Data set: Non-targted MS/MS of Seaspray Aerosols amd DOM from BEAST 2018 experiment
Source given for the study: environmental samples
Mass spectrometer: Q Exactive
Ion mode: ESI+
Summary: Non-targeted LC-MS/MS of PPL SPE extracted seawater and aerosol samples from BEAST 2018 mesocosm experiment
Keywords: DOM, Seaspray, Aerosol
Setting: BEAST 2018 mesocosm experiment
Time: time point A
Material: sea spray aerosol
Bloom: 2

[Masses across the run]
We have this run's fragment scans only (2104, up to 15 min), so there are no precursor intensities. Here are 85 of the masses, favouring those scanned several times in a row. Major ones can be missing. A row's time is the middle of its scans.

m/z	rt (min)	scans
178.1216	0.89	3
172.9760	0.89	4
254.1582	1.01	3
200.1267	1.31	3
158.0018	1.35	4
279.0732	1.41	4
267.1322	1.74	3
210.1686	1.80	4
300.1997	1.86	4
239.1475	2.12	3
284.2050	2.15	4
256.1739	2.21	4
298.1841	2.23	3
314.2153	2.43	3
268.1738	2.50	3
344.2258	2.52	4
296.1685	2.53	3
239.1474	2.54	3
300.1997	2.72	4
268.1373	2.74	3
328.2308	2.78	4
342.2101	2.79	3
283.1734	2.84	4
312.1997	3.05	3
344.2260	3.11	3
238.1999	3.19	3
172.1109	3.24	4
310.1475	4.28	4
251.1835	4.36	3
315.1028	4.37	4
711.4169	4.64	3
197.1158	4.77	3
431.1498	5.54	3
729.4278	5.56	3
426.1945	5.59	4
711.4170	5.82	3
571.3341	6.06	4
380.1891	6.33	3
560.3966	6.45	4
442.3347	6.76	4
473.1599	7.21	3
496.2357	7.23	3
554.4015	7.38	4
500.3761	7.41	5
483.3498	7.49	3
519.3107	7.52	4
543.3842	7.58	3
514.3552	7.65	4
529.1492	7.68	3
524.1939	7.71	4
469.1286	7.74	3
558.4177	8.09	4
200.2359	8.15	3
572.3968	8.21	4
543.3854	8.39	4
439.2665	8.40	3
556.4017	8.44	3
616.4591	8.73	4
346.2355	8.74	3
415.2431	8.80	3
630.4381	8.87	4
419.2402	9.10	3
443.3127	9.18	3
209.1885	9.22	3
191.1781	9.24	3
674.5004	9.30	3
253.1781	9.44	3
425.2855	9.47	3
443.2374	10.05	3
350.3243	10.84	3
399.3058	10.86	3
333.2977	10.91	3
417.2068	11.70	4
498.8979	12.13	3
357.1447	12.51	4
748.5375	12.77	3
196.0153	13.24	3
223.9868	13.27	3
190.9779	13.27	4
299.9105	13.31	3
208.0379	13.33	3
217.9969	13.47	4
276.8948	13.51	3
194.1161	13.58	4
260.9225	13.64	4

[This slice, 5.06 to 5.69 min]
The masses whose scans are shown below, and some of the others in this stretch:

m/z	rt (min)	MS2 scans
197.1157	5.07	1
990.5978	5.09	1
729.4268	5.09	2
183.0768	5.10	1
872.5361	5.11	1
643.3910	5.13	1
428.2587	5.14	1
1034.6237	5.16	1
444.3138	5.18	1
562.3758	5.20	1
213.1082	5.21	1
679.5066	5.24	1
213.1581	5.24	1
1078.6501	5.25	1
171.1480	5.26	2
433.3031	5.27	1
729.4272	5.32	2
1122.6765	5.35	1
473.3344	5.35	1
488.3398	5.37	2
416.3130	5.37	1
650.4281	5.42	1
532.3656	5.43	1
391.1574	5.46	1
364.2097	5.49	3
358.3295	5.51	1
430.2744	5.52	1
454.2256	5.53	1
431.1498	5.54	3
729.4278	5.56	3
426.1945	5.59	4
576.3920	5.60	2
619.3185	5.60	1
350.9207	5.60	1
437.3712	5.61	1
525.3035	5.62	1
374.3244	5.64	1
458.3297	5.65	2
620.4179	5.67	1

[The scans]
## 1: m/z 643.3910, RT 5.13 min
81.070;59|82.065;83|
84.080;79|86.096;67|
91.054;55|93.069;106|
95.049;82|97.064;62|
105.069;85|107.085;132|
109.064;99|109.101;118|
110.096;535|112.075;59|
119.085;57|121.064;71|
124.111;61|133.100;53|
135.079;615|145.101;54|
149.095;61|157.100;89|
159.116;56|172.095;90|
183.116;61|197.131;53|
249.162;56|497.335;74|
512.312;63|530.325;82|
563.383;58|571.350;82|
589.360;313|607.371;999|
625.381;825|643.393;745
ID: C36H55N2O8+; most likely C36H54N2O8 as [M+H]+. No structure assigned.
Peak formulas, by exact mass: 81.070: C6H9+; 82.065: C5H8N+; 84.080: C5H10N+; 86.096: C5H12N+; 91.054: C7H7+; 93.069: C7H9+; 95.049: C6H7O+; 97.064: C6H9O+; 105.069: C8H9+; 107.085: C8H11+; 109.064: C7H9O+; 109.101: C8H13+; 110.096: C7H12N+; 112.075: C6H10NO+; 119.085: C9H11+; 121.064: C8H9O+; 124.111: C8H14N+; 133.100: C10H13+; 135.079: C9H11O+; 145.101: C11H13+; 149.095: C10H13O+; 157.100: C12H13+; 159.116: C12H15+; 172.095: C8H14NO3+; 183.116: C14H15+; 197.131: C15H17+; 249.162: C19H21+; 497.335: C30H45N2O4+ (C6H10O4 lost); 512.312: C34H42NO3+; 571.350: C36H47N2O4+; 589.360: C36H49N2O5+ (3 H2O lost); 607.371: C36H51N2O6+ (2 H2O lost); 625.381: C36H53N2O7+ (H2O lost); 643.393: C36H55N2O8+ (precursor)

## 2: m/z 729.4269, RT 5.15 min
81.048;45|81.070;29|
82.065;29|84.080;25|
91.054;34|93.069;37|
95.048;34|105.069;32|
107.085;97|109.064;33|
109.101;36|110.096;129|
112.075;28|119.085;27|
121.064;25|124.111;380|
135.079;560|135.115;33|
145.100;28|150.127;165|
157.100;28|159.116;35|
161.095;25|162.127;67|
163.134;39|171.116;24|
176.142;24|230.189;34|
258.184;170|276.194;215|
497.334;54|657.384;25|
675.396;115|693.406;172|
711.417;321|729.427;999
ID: C40H61N2O10+; most likely C40H60N2O10 as [M+H]+. No structure assigned.
Peak formulas, by exact mass: 81.070: C6H9+; 82.065: C5H8N+; 84.080: C5H10N+; 91.054: C7H7+; 93.069: C7H9+; 95.048: C6H7O+; 105.069: C8H9+; 107.085: C8H11+; 109.064: C7H9O+; 109.101: C8H13+; 110.096: C7H12N+; 112.075: C6H10NO+; 119.085: C9H11+; 121.064: C8H9O+; 124.111: C8H14N+; 135.079: C9H11O+; 135.115: C10H15+; 145.100: C11H13+; 150.127: C10H16N+; 157.100: C12H13+; 159.116: C12H15+; 161.095: C11H13O+; 162.127: C11H16N+; 171.116: C13H15+; 176.142: C12H18N+; 230.189: C16H24N+; 258.184: C17H24NO+; 276.194: C17H26NO2+; 497.334: C30H45N2O4+; 657.384: C40H53N2O6+; 675.396: C40H55N2O7+ (3 H2O lost); 693.406: C40H57N2O8+ (2 H2O lost); 711.417: C40H59N2O9+ (H2O lost); 729.427: C40H61N2O10+ (precursor)

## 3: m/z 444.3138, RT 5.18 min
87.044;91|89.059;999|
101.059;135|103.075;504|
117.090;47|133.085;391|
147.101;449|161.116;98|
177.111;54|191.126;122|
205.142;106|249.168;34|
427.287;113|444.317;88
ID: C20H46NO9+; most likely C20H42O9 as [M+NH4]+. No structure assigned.
Peak formulas, by exact mass: 87.044: C4H7O2+; 89.059: C4H9O2+; 101.059: C5H9O2+; 103.075: C5H11O2+; 117.090: C6H13O2+; 133.085: C6H13O3+; 147.101: C7H15O3+; 161.116: C8H17O3+; 177.111: C8H17O4+; 191.126: C9H19O4+; 205.142: C10H21O4+; 427.287: C20H43O9+ (NH3 lost); 444.317: C20H46NO9+ (precursor)

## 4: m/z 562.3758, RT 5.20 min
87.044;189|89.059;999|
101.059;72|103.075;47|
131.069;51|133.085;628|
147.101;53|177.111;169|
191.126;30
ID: C25H56NO12+; most likely C25H52O12 as [M+NH4]+. No structure assigned.
Ranked candidates for C25H52O12 [M+NH4]+: CC(C)OCCOCCOCCOCCOCCOCCOCCOCCOCCOCCOCCO, p=6%; CCOCCOCCOCCOCCOCCOCCOCCOCCOCCOCCOCCOC, p=5%; CC(COCCOCCOCCOCCOCCO)OCC(C)OCC(C)OCCOCCOCCO (in silico), p=4%; none of these, p=85%
Peak formulas, by exact mass: 87.044: C4H7O2+; 89.059: C4H9O2+; 101.059: C5H9O2+; 103.075: C5H11O2+; 131.069: C6H11O3+; 133.085: C6H13O3+; 147.101: C7H15O3+; 177.111: C8H17O4+

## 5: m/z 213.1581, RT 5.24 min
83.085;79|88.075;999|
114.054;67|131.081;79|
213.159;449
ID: C11H21N2O2+; most likely C11H20N2O2 as [M+H]+. No structure assigned.
Ranked candidates for C11H20N2O2 [M+H]+: N-cyclohexylmorpholine-4-carboxamide, O=C(NC1CCCCC1)N1CCOCC1, p=43%; none of these, p=57%
Peak formulas, by exact mass: 83.085: C6H11+ (C5H10N2O2 lost); 88.075: C4H10NO+ (C7H11NO lost); 114.054: C5H8NO2+ (C6H13N lost); 131.081: C5H11N2O2+ (C6H10 lost); 213.159: C11H21N2O2+ (precursor)

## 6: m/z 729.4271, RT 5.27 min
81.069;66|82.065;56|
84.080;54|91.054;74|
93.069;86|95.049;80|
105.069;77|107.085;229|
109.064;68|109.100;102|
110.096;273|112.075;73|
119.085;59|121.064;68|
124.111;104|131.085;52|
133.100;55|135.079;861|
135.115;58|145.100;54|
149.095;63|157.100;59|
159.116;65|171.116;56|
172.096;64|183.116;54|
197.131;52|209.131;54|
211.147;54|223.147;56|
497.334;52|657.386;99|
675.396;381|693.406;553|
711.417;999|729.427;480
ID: C40H61N2O10+; most likely C40H60N2O10 as [M+H]+. No structure assigned.
Peak formulas, by exact mass: 81.069: C6H9+; 82.065: C5H8N+; 84.080: C5H10N+; 91.054: C7H7+; 93.069: C7H9+; 95.049: C6H7O+; 105.069: C8H9+; 107.085: C8H11+; 109.064: C7H9O+; 109.100: C8H13+; 110.096: C7H12N+; 112.075: C6H10NO+; 119.085: C9H11+; 121.064: C8H9O+; 124.111: C8H14N+; 131.085: C10H11+; 133.100: C10H13+; 135.079: C9H11O+; 135.115: C10H15+; 145.100: C11H13+; 149.095: C10H13O+; 157.100: C12H13+; 159.116: C12H15+; 171.116: C13H15+; 172.096: C8H14NO3+; 183.116: C14H15+; 197.131: C15H17+; 209.131: C16H17+; 211.147: C16H19+; 223.147: C17H19+; 497.334: C30H45N2O4+; 657.386: C40H53N2O6+; 675.396: C40H55N2O7+ (3 H2O lost); 693.406: C40H57N2O8+ (2 H2O lost); 711.417: C40H59N2O9+ (H2O lost); 729.427: C40H61N2O10+ (precursor)

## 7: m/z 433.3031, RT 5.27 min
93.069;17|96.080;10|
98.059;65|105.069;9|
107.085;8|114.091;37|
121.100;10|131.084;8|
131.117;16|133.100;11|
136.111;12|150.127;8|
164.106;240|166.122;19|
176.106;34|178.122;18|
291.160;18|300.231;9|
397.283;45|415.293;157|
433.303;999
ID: The ion is C25H41N2O4+.
Peak formulas, by exact mass: 93.069: C7H9+; 96.080: C6H10N+; 98.059: C5H8NO+; 114.091: C6H12NO+; 121.100: C9H13+; 131.117: C6H15N2O+; 133.100: C10H13+; 136.111: C9H14N+; 164.106: C10H14NO+; 166.122: C10H16NO+; 176.106: C11H14NO+; 178.122: C11H16NO+; 397.283: C25H37N2O2+ (2 H2O lost); 415.293: C25H39N2O3+ (H2O lost); 433.303: C25H41N2O4+ (precursor)

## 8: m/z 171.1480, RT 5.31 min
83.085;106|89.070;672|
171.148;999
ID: C9H19N2O+; most likely C9H18N2O as [M+H]+. No structure assigned.
Ranked candidates for C9H18N2O [M+H]+: 2-amino-N-cyclohexylpropanamide, CC(N)C(=O)NC1CCCCC1, p=8%; 2-(methylamino)-N-(1-methylcyclopentyl)acetamide, CNCC(=O)NC1(C)CCCC1, p=4%; 1-Cyclohexyl-3-ethylurea, CCNC(=O)NC1CCCCC1, p=4%; none of these, p=84%
Peak formulas, by exact mass: 83.085: C6H11+ (C3H8N2O lost); 89.070: C3H9N2O+ (C6H10 lost); 171.148: C9H19N2O+ (precursor)

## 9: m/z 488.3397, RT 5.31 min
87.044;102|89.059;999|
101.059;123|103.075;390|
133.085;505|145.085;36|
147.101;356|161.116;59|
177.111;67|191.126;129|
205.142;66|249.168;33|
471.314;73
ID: C22H50NO10+; most likely C22H46O10 as [M+NH4]+. No structure assigned.
Ranked candidates for C22H46O10 [M+NH4]+: CCCOCCOCCOCCOCCOCCOCCOCCOCCOCCOC, p=28%; COCCOCCOCCOCCOCCOCCOCCOCCOCCOC(C)C, p=11%; none of these, p=61%
Peak formulas, by exact mass: 87.044: C4H7O2+; 89.059: C4H9O2+; 101.059: C5H9O2+; 103.075: C5H11O2+; 133.085: C6H13O3+; 147.101: C7H15O3+; 161.116: C8H17O3+; 177.111: C8H17O4+; 191.126: C9H19O4+; 205.142: C10H21O4+; 471.314: C22H47O10+ (NH3 lost)

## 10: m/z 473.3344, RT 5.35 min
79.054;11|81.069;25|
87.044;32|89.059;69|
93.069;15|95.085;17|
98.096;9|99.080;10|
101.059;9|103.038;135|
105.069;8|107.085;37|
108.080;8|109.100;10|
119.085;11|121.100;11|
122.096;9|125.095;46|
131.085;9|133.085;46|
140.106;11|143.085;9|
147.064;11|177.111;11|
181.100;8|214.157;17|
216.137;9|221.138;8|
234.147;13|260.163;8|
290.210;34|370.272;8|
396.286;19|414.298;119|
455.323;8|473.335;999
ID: The ion is C28H45N2O4+.
Peak formulas, by exact mass: 79.054: C6H7+; 81.069: C6H9+; 87.044: C4H7O2+; 93.069: C7H9+; 95.085: C7H11+; 98.096: C6H12N+; 99.080: C6H11O+; 101.059: C5H9O2+; 103.038: C4H7O3+; 105.069: C8H9+; 107.085: C8H11+; 108.080: C7H10N+; 109.100: C8H13+; 119.085: C9H11+; 121.100: C9H13+; 122.096: C8H12N+; 125.095: C8H13O+; 131.085: C10H11+; 140.106: C8H14NO+; 143.085: C11H11+; 147.064: C6H11O4+; 181.100: C14H13+; 214.157: C15H20N+; 216.137: C14H18NO+; 234.147: C14H20NO2+; 260.163: C16H22NO2+; 290.210: C18H28NO2+ (C10H17NO2 lost); 370.272: C24H36NO2+ (C4H9NO2 lost); 396.286: C26H38NO2+ (C2H7NO2 lost); 414.298: C26H40NO3+ (C2H5NO lost); 455.323: C28H43N2O3+ (H2O lost); 473.335: C28H45N2O4+ (precursor)

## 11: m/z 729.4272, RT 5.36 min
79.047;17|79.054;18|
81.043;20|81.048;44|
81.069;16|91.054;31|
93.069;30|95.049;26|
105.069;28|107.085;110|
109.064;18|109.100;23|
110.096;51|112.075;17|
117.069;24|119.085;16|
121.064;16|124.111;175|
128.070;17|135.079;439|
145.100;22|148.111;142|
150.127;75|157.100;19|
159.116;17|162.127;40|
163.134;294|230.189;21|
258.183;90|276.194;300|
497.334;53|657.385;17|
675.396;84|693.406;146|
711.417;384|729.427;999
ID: C40H61N2O10+; most likely C40H60N2O10 as [M+H]+. No structure assigned.
Peak formulas, by exact mass: 79.054: C6H7+; 91.054: C7H7+; 93.069: C7H9+; 95.049: C6H7O+; 105.069: C8H9+; 107.085: C8H11+; 109.064: C7H9O+; 109.100: C8H13+; 110.096: C7H12N+; 117.069: C9H9+; 124.111: C8H14N+; 135.079: C9H11O+; 145.100: C11H13+; 148.111: C10H14N+; 150.127: C10H16N+; 157.100: C12H13+; 162.127: C11H16N+; 163.134: C11H17N+•; 230.189: C16H24N+; 258.183: C17H24NO+; 276.194: C17H26NO2+; 497.334: C30H45N2O4+; 675.396: C40H55N2O7+ (3 H2O lost); 693.406: C40H57N2O8+ (2 H2O lost); 711.417: C40H59N2O9+ (H2O lost); 729.427: C40H61N2O10+ (precursor)

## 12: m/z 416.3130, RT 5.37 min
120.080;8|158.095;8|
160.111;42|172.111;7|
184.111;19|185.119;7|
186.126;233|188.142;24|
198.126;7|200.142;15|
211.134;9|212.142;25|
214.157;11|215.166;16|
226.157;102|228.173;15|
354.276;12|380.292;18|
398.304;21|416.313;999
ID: The ion is C26H42NO3+.
Peak formulas, by exact mass: 160.111: C11H14N+; 184.111: C13H14N+; 186.126: C13H16N+; 188.142: C13H18N+; 200.142: C14H18N+; 212.142: C15H18N+; 214.157: C15H20N+; 226.157: C16H20N+ (C10H22O3 lost); 228.173: C16H22N+ (C10H20O3 lost); 354.276: C24H36NO+ (C2H6O2 lost); 380.292: C26H38NO+ (2 H2O lost); 398.304: C26H40NO2+ (H2O lost); 416.313: C26H42NO3+ (precursor)

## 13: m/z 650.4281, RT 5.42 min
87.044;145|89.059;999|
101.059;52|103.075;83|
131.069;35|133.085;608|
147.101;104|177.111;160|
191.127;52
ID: C29H64NO14+; most likely C29H60O14 as [M+NH4]+. No structure assigned. Likely class: Organooxygen compounds.
Peak formulas, by exact mass: 87.044: C4H7O2+; 89.059: C4H9O2+; 101.059: C5H9O2+; 103.075: C5H11O2+; 133.085: C6H13O3+; 147.101: C7H15O3+; 177.111: C8H17O4+; 191.127: C9H19O4+

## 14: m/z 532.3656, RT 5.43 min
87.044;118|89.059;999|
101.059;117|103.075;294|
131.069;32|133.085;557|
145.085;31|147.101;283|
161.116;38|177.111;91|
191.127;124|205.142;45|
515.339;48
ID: C24H54NO11+; most likely C24H50O11 as [M+NH4]+. No structure assigned.
Ranked candidates for C24H50O11 [M+NH4]+: COCCOCCOCCOCCOCCOCCOCCOCCOCCOCCOC(C)C, p=11%; none of these, p=89%
Peak formulas, by exact mass: 87.044: C4H7O2+; 89.059: C4H9O2+; 101.059: C5H9O2+; 103.075: C5H11O2+; 133.085: C6H13O3+; 147.101: C7H15O3+; 177.111: C8H17O4+; 191.127: C9H19O4+; 205.142: C10H21O4+; 515.339: C24H51O11+ (NH3 lost)

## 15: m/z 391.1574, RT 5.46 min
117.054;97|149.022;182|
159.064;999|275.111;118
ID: C17H27O10+ fits the precursor's mass; [M+H]+ of C17H26O10. Structure not assigned.
Peak formulas, by exact mass: 117.054: C5H9O3+; 149.022: C8H5O3+; 159.064: C7H11O4+; 275.111: C12H19O7+ (C5H8O3 lost)

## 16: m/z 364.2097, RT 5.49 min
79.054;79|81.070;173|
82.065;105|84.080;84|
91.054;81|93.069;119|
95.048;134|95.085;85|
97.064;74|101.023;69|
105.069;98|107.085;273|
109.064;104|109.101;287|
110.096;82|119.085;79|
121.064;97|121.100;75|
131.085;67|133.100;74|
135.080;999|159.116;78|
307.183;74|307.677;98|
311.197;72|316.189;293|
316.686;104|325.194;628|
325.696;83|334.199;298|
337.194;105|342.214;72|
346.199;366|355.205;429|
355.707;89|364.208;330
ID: Neutral losses: H2O to 346.199, CH2O to 334.199. Low-mass fragments fit 159.116 C12H15+, 135.080 C9H11O+, 133.100 C10H13+, 131.085 C10H11+, 121.100 C9H13+, 121.064 C8H9O+, 119.085 C9H11+, 110.096 C7H12N+, 109.101 C8H13+, 109.064 C7H9O+, 107.085 C8H11+, 105.069 C8H9+, 101.023 C4H5O3+, 97.064 C6H9O+, 95.085 C7H11+, 95.048 C6H7O+, 93.069 C7H9+, 91.054 C7H7+, 84.080 C5H10N+, 82.065 C5H8N+, 81.070 C6H9+, 79.054 C6H7+.

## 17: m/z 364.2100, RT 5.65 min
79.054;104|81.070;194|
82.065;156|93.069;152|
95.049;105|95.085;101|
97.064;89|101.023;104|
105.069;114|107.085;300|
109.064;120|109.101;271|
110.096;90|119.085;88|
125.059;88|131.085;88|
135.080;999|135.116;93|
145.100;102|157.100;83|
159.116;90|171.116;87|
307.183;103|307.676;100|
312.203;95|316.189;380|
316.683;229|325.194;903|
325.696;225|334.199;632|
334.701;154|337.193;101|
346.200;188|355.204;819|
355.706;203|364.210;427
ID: Neutral losses: H2O to 346.200, CH2O to 334.199. Low-mass fragments fit 171.116 C13H15+, 159.116 C12H15+, 157.100 C12H13+, 145.100 C11H13+, 135.116 C10H15+, 135.080 C9H11O+, 131.085 C10H11+, 125.059 C7H9O2+, 119.085 C9H11+, 110.096 C7H12N+, 109.101 C8H13+, 109.064 C7H9O+, 107.085 C8H11+, 105.069 C8H9+, 101.023 C4H5O3+, 97.064 C6H9O+, 95.085 C7H11+, 95.049 C6H7O+, 93.069 C7H9+, 82.065 C5H8N+, 81.070 C6H9+, 79.054 C6H7+.

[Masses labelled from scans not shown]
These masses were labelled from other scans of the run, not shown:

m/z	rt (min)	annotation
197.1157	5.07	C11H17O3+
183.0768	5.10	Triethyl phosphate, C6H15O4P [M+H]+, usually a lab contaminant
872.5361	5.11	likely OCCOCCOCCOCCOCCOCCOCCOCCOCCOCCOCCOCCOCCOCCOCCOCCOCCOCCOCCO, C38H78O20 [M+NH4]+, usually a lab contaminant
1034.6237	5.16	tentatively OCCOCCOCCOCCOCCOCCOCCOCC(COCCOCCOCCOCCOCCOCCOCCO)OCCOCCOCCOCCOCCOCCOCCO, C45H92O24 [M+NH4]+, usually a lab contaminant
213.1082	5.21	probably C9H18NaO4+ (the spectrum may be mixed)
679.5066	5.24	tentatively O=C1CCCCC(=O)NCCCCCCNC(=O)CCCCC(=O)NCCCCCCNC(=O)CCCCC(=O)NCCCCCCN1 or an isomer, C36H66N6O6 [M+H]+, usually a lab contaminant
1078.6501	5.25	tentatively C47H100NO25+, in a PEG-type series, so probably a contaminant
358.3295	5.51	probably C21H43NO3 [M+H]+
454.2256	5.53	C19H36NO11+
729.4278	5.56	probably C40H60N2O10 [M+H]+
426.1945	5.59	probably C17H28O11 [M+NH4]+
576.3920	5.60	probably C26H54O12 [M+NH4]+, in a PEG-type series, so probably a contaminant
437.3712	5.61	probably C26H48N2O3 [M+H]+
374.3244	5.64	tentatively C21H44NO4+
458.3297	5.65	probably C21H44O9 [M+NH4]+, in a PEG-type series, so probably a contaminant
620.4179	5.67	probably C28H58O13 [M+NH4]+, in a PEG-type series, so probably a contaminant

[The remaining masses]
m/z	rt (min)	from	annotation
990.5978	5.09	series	probably an ethoxylated polymer, in a series 44.026 Da apart in neutral mass
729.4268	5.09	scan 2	probably C40H60N2O10 [M+H]+
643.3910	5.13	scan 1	probably C36H54N2O8 [M+H]+
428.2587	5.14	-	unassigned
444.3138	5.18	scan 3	probably C20H42O9 [M+NH4]+, in a PEG-type series, so probably a contaminant
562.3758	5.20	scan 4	probably C25H52O12 [M+NH4]+
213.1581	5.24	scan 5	probably C11H20N2O2 [M+H]+
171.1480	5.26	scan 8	probably C9H18N2O [M+H]+
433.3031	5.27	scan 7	C25H41N2O4+
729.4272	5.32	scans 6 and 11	probably C40H60N2O10 [M+H]+
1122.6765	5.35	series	probably an ethoxylated polymer, in a series 44.026 Da apart in neutral mass
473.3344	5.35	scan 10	C28H45N2O4+
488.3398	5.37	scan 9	probably C22H46O10 [M+NH4]+, in a PEG-type series, so probably a contaminant
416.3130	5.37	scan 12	C26H42NO3+
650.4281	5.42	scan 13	probably C29H60O14 [M+NH4]+
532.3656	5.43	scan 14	probably C24H50O11 [M+NH4]+, in a PEG-type series, so probably a contaminant
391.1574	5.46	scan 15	probably C17H26O10 [M+H]+
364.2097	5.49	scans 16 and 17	unassigned
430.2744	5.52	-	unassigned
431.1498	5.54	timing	probably [M+Na]+ of the molecule that gives 426.1945 (C17H28O11)
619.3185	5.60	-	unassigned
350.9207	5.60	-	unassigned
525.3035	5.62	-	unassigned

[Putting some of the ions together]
- At 5.59 min, 2 masses probably come from one molecule, C17H28O11: 426.1945 [M+NH4]+ and 431.1498 [M+Na]+.